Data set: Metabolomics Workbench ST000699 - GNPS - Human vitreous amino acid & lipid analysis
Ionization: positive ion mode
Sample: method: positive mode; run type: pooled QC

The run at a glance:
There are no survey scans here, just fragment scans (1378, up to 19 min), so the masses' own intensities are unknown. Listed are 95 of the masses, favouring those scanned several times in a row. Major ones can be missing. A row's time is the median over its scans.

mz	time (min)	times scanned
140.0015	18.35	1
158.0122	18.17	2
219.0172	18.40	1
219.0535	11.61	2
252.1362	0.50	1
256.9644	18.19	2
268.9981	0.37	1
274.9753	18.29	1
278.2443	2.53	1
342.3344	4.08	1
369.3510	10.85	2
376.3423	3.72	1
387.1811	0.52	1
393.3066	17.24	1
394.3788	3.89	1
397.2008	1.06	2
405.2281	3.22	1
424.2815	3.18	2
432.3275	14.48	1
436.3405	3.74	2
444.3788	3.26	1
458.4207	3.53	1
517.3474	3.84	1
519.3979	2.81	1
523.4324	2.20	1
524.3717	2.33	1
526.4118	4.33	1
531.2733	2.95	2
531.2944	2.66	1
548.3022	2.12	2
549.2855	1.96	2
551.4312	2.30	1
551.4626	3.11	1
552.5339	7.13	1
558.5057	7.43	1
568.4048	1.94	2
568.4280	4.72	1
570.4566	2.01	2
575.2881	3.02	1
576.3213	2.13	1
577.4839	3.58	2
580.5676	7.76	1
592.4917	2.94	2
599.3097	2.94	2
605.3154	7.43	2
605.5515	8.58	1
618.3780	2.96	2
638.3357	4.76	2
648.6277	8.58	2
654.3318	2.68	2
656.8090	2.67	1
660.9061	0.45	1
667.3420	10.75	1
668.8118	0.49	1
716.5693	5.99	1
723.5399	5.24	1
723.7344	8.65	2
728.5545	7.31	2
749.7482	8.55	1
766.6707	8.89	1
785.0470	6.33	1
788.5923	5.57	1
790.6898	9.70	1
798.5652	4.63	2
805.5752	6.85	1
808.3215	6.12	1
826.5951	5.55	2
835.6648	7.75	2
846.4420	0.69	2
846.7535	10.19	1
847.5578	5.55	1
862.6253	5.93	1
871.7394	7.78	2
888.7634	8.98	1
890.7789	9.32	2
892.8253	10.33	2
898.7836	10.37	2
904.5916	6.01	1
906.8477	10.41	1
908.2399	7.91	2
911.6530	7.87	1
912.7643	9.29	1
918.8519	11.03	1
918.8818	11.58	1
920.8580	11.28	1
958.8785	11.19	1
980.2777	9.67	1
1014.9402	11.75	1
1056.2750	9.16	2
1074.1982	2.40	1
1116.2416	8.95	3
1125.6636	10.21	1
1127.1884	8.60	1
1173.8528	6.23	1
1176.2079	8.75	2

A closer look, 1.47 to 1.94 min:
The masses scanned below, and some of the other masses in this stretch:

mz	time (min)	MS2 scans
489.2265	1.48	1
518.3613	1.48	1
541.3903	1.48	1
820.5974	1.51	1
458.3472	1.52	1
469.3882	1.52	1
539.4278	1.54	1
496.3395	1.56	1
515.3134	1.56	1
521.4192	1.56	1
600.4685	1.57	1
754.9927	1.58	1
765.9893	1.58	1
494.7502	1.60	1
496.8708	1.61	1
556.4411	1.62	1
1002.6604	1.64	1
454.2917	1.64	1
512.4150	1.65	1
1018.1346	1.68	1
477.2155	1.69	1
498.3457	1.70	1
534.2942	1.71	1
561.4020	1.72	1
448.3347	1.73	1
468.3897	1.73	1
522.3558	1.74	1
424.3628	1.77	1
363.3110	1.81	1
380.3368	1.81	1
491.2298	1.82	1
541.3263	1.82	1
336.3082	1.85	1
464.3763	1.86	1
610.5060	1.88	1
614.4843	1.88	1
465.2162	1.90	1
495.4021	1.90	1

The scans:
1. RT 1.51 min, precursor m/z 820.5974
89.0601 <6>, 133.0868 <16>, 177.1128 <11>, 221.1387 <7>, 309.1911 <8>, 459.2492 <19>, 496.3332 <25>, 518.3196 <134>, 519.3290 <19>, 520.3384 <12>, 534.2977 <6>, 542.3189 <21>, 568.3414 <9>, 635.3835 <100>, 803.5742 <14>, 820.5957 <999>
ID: Best ion formula, uncertain: C40H86NO15+. The call may need more than this one scan.
Assigned peaks:
m/z 89.0601 C4H9O2+
m/z 133.0868 C6H13O3+
m/z 177.1128 C8H17O4+
m/z 221.1387 C10H21O5+
m/z 309.1911 C14H29O7+
m/z 518.3196 C22H48NO12+
m/z 635.3835 C28H59O15+
m/z 803.5742 C40H83O15+
m/z 820.5957 C40H86NO15+ precursor

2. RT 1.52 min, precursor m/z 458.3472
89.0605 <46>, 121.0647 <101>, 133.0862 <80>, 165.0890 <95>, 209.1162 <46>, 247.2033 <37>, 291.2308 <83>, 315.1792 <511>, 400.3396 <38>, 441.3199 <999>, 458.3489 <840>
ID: Ion C25H48NO6+, likely [M+NH4]+ of C25H44O6; structure open. Class: Benzene and substituted derivatives.
Chance of each structure for C25H44O6 [M+NH4]+:
CCCCCCC(C)(C)c1ccc(OCCOCCOCCOCCOCCO)cc1 0.50
CCCCCCCCCc1ccc(OCCOCCOCCOCCOCCO)cc1 0.06
CCC(C)CCC(CC)c1ccc(OCCOCCOCCOCCOCCO)cc1 0.04
CCCCCC(C)(CC)c1ccc(OCCOCCOCCOCCOCCO)cc1 0.04
other 0.36
Assigned peaks:
m/z 121.0647 C8H9O+
m/z 209.1162 C12H17O3+
m/z 315.1792 C16H27O6+
m/z 441.3199 C25H45O6+
m/z 458.3489 C25H48NO6+ precursor

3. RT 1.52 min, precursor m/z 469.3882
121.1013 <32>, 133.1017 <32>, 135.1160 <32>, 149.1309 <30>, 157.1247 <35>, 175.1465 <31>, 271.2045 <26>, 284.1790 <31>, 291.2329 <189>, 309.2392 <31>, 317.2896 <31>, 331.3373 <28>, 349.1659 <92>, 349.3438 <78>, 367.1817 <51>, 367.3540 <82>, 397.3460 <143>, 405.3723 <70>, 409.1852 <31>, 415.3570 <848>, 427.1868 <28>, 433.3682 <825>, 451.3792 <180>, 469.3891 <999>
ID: Ion C28H53O5+, likely [M+H]+ of C28H52O5; structure open.
Assigned peaks:
m/z 397.3460 C28H45O+
m/z 405.3723 C27H49O2+
m/z 415.3570 C28H47O2+
m/z 433.3682 C28H49O3+
m/z 451.3792 C28H51O4+
m/z 469.3891 C28H53O5+ precursor

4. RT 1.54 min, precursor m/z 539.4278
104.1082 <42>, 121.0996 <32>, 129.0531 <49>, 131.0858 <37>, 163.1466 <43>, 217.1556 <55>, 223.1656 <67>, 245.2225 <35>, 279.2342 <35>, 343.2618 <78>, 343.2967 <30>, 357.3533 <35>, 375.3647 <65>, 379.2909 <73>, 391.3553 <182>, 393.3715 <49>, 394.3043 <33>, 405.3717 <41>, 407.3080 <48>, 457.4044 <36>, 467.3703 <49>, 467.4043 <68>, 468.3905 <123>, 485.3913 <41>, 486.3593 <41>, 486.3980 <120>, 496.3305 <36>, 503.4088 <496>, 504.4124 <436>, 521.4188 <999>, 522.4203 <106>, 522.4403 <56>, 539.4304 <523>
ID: Losses from the precursor: H2O to 521.4188, 2 H2O to 503.4088. No formula scored well. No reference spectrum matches.

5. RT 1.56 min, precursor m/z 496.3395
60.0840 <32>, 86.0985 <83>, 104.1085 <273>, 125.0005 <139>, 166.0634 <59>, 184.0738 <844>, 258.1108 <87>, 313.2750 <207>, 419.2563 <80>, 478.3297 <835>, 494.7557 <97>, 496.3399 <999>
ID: [M+H]+ of LPC 16:0, C24H50NO7P (rule-based lipid annotation).
Assigned peaks:
m/z 125.0005 C2H6O4P+
m/z 166.0634 C5H13NO3P+
m/z 184.0738 C5H15NO4P+
m/z 258.1108 C8H21NO6P+
m/z 313.2750 C19H37O3+
m/z 419.2563 C21H40O6P+
m/z 478.3297 C24H49NO6P+
m/z 496.3399 C24H51NO7P+ precursor

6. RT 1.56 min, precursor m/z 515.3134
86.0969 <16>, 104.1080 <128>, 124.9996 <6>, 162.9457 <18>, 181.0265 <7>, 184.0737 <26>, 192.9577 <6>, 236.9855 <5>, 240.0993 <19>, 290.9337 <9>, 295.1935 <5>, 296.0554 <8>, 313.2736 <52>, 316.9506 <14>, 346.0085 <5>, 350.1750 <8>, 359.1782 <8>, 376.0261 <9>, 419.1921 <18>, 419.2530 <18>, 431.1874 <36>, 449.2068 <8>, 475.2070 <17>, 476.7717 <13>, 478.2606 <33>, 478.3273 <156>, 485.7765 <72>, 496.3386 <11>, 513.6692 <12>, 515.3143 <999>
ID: Low-mass fragments fit 104.1080 C5H14NO+, 86.0969 C5H12N+. No formula scored well. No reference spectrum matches.

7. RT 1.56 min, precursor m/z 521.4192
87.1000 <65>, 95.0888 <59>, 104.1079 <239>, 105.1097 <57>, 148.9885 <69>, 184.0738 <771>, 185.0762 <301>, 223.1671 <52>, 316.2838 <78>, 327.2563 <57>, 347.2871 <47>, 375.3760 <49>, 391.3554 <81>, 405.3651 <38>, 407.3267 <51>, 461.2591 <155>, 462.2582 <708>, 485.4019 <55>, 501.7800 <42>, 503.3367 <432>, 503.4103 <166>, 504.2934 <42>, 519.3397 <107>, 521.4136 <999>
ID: Losses from the precursor: H2O to 503.4103. Low-mass fragments fit 104.1079 C5H14NO+. No formula scored well. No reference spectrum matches.

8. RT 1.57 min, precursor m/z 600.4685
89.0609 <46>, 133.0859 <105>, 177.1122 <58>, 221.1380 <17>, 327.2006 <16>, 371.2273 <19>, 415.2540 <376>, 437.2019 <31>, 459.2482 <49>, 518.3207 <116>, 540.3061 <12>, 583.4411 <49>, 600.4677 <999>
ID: [M+NH4]+ of C30H62O10; a weak lead is Polidocanol, CCCCCCCCCCCCOCCOCCOCCOCCOCCOCCOCCOCCOCCO or something close to it. Class: Organooxygen compounds.
Assigned peaks:
m/z 89.0609 C4H9O2+
m/z 133.0859 C6H13O3+
m/z 177.1122 C8H17O4+
m/z 221.1380 C10H21O5+
m/z 327.2006 C14H31O8+
m/z 371.2273 C16H35O9+
m/z 415.2540 C18H39O10+
m/z 583.4411 C30H63O10+
m/z 600.4677 C30H66NO10+ precursor

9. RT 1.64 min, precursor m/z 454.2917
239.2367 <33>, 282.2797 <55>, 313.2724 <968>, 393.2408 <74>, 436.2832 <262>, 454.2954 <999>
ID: Fragments are those of a lysophosphatidylethanolamine. Mass fits LPE 16:0, C21H44NO7P, as [M+H]+.
Assigned peaks:
m/z 282.2797 C18H36NO+
m/z 313.2724 C19H37O3+
m/z 393.2408 C19H38O6P+
m/z 436.2832 C21H43NO6P+
m/z 454.2954 C21H45NO7P+ precursor

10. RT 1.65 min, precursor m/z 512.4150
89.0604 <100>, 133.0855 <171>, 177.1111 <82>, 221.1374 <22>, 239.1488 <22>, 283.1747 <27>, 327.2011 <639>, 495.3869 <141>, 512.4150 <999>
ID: Ion C26H58NO8+, likely [M+NH4]+ of C26H54O8; structure open. Class: Organooxygen compounds.
Chance of each structure for C26H54O8 [M+NH4]+:
Dodecylheptaglycol, CCCCCCCCCCCCOCCOCCOCCOCCOCCOCCOCCO 0.18
CCCCCCCCCCC(C)OCCOCCOCCOCCOCCOCCOCCO (in silico) 0.07
CCCCCCCC(CCCC)OCCOCCOCCOCCOCCOCCOCCO 0.06
other 0.69
Assigned peaks:
m/z 89.0604 C4H9O2+
m/z 133.0855 C6H13O3+
m/z 283.1747 C12H27O7+
m/z 327.2011 C14H31O8+
m/z 495.3869 C26H55O8+
m/z 512.4150 C26H58NO8+ precursor

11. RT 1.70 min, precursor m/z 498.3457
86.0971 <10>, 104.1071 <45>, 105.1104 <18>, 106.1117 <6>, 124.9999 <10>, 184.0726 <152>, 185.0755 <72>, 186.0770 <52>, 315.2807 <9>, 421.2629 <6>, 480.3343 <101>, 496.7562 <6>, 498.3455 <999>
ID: Best ion formula, uncertain: C24H51NO7P+. The selected precursor is its M+2 isotope peak.

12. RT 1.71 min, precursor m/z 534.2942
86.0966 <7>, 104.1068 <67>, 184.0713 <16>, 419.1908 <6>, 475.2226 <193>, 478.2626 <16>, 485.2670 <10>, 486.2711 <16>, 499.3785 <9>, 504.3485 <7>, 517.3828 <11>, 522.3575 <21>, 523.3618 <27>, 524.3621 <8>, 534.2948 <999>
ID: Losses from the precursor: C3H9N to 475.2226. Low-mass fragments fit 104.1068 C5H14NO+. No formula scored well. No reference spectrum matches.

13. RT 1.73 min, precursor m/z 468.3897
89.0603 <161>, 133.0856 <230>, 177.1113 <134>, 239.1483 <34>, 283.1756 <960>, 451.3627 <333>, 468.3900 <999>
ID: Ion C24H54NO7+, likely [M+NH4]+ of C24H50O7; structure open. Class: Organooxygen compounds.
Chance of each structure for C24H50O7 [M+NH4]+:
Hexaethylene glycol monododecyl ether, CCCCCCCCCCCCOCCOCCOCCOCCOCCOCCO 0.45
CCCCCCCCCCC(C)OCCOCCOCCOCCOCCOCCO (in silico) 0.04
CCCCCCCC(CCCC)OCCOCCOCCOCCOCCOCCO 0.03
other 0.48
Assigned peaks:
m/z 283.1756 C12H27O7+
m/z 451.3627 C24H51O7+
m/z 468.3900 C24H54NO7+ precursor

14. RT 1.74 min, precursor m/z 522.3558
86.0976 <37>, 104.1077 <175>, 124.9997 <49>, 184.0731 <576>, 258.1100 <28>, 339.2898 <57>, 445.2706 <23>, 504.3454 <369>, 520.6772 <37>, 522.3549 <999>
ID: Level 3: LPC 18:1 | C26H52NO7P | [M+H]+.
Assigned peaks:
m/z 86.0976 C5H12N+
m/z 104.1077 C5H14NO+
m/z 124.9997 C2H6O4P+
m/z 184.0731 C5H15NO4P+
m/z 258.1100 C8H21NO6P+
m/z 339.2898 C21H39O3+
m/z 445.2706 C23H42O6P+
m/z 504.3454 C26H51NO6P+
m/z 522.3549 C26H53NO7P+ precursor

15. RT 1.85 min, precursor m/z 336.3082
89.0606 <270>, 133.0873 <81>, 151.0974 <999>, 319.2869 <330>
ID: Likely Triethylene Glycol Monododecyl Ether, CCCCCCCCCCCCOCCOCCOCCO or a close isomer (C18H38O4, [M+NH4]+). Class: Organooxygen compounds.
Assigned peaks:
m/z 151.0974 C6H15O4+
m/z 319.2869 C18H39O4+

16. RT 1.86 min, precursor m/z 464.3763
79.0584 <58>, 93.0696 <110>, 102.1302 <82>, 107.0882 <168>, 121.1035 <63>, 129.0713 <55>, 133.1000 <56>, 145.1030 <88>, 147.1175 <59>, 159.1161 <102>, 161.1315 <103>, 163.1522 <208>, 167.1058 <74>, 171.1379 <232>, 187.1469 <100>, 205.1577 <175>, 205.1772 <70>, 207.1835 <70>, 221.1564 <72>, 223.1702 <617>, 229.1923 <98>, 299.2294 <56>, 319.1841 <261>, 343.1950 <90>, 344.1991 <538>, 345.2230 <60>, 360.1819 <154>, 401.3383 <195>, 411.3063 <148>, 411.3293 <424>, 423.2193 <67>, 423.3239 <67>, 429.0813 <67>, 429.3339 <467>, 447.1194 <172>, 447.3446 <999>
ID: Low-mass fragments fit 147.1175 C11H15+, 93.0696 C7H9+. No formula scored well. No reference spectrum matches.

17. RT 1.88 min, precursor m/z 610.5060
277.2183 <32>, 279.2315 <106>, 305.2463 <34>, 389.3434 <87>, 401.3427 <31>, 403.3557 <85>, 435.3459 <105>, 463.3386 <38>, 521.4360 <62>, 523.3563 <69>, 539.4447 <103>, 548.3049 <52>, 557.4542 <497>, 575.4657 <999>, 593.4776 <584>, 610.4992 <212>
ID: Ion C36H68NO6+, likely [M+NH4]+ of C36H64O6; structure open.
Assigned peaks:
m/z 279.2315 C18H31O2+
m/z 389.3434 C26H45O2+
m/z 403.3557 C27H47O2+
m/z 435.3459 C27H47O4+
m/z 521.4360 C36H57O2+
m/z 539.4447 C36H59O3+
m/z 557.4542 C36H61O4+
m/z 575.4657 C36H63O5+
m/z 593.4776 C36H65O6+
m/z 610.4992 C36H68NO6+ precursor

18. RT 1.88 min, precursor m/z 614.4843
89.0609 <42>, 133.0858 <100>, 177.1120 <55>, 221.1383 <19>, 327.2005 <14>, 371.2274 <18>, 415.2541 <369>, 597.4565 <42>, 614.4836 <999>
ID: Ion C31H68NO10+, likely [M+NH4]+ of C31H64O10; structure open.
Chance of each structure for C31H64O10 [M+NH4]+:
CCCCCCCCCCCCCOCCOCCOCCOCCOCCOCCOCCOCCOCCO 0.05
CCCCCCCC(CCCCC)OCCOCCOCCOCCOCCOCCOCCOCCOCCO 0.05
CCCCCCCCCCCC(C)OCCOCCOCCOCCOCCOCCOCCOCCOCCO (in silico) 0.03
other 0.87
Assigned peaks:
m/z 89.0609 C4H9O2+
m/z 133.0858 C6H13O3+
m/z 177.1120 C8H17O4+
m/z 221.1383 C10H21O5+
m/z 371.2274 C16H35O9+
m/z 415.2541 C18H39O10+
m/z 597.4565 C31H65O10+
m/z 614.4836 C31H68NO10+ precursor

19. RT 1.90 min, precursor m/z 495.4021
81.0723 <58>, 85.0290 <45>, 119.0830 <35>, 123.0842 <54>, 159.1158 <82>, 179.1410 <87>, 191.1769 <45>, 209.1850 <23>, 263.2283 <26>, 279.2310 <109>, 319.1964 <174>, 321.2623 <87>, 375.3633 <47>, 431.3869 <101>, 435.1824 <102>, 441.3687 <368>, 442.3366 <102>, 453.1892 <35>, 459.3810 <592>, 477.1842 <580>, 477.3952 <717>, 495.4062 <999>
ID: Best ion formula, uncertain: C30H55O5+.
Assigned peaks:
m/z 85.0290 C4H5O2+
m/z 279.2310 C18H31O2+
m/z 321.2623 C17H37O5+
m/z 375.3633 C26H47O+
m/z 431.3869 C29H51O2+
m/z 459.3810 C30H51O3+
m/z 477.3952 C30H53O4+
m/z 495.4062 C30H55O5+ precursor

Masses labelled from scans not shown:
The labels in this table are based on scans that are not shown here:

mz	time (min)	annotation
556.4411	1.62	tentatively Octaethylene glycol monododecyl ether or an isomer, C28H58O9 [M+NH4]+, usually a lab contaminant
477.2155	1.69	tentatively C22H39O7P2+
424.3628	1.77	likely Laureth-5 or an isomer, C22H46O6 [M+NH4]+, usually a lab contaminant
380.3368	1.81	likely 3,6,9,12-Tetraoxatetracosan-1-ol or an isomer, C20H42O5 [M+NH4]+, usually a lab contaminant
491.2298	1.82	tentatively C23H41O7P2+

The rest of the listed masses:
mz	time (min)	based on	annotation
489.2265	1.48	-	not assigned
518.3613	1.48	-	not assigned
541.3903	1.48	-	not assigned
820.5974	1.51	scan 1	tentatively C40H86NO15+
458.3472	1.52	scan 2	probably C25H44O6 [M+NH4]+
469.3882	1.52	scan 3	probably C28H52O5 [M+H]+
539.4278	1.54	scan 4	not assigned
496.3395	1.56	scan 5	LPC 16:0, C24H50NO7P [M+H]+
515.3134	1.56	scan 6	not assigned
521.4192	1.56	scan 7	not assigned
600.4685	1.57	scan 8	tentatively Polidocanol or an isomer, C30H62O10 [M+NH4]+, usually a lab contaminant
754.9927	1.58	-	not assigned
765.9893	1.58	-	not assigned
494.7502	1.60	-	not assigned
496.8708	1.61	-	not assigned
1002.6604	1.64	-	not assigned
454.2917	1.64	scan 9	LPE 16:0, C21H44NO7P [M+H]+
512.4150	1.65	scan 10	probably C26H54O8 [M+NH4]+, in a PEG-type series, so probably a contaminant
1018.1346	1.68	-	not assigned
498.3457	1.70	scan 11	perhaps an isotope peak of C24H51NO7P+
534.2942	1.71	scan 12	not assigned
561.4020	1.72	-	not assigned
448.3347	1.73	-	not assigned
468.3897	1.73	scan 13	probably C24H50O7 [M+NH4]+, in a PEG-type series, so probably a contaminant
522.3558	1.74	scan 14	LPC 18:1, C26H52NO7P [M+H]+
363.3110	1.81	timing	probably [M+H]+ of the molecule that gives 380.3368 (likely 3,6,9,12-Tetraoxatetracosan-1-ol or an isomer), usually a lab contaminant
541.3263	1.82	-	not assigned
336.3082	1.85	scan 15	likely Triethylene Glycol Monododecyl Ether or an isomer, C18H38O4 [M+NH4]+, usually a lab contaminant
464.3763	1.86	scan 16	not assigned
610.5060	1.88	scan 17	probably C36H64O6 [M+NH4]+
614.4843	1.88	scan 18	probably C31H64O10 [M+NH4]+, in a PEG-type series, so probably a contaminant
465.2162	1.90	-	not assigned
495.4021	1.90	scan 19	tentatively C30H55O5+

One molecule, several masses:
- At 1.81 min, 2 masses probably come from one molecule, likely 3,6,9,12-Tetraoxatetracosan-1-ol or an isomer (C20H42O5), usually a lab contaminant: 380.3368 [M+NH4]+ and 363.3110 [M+H]+.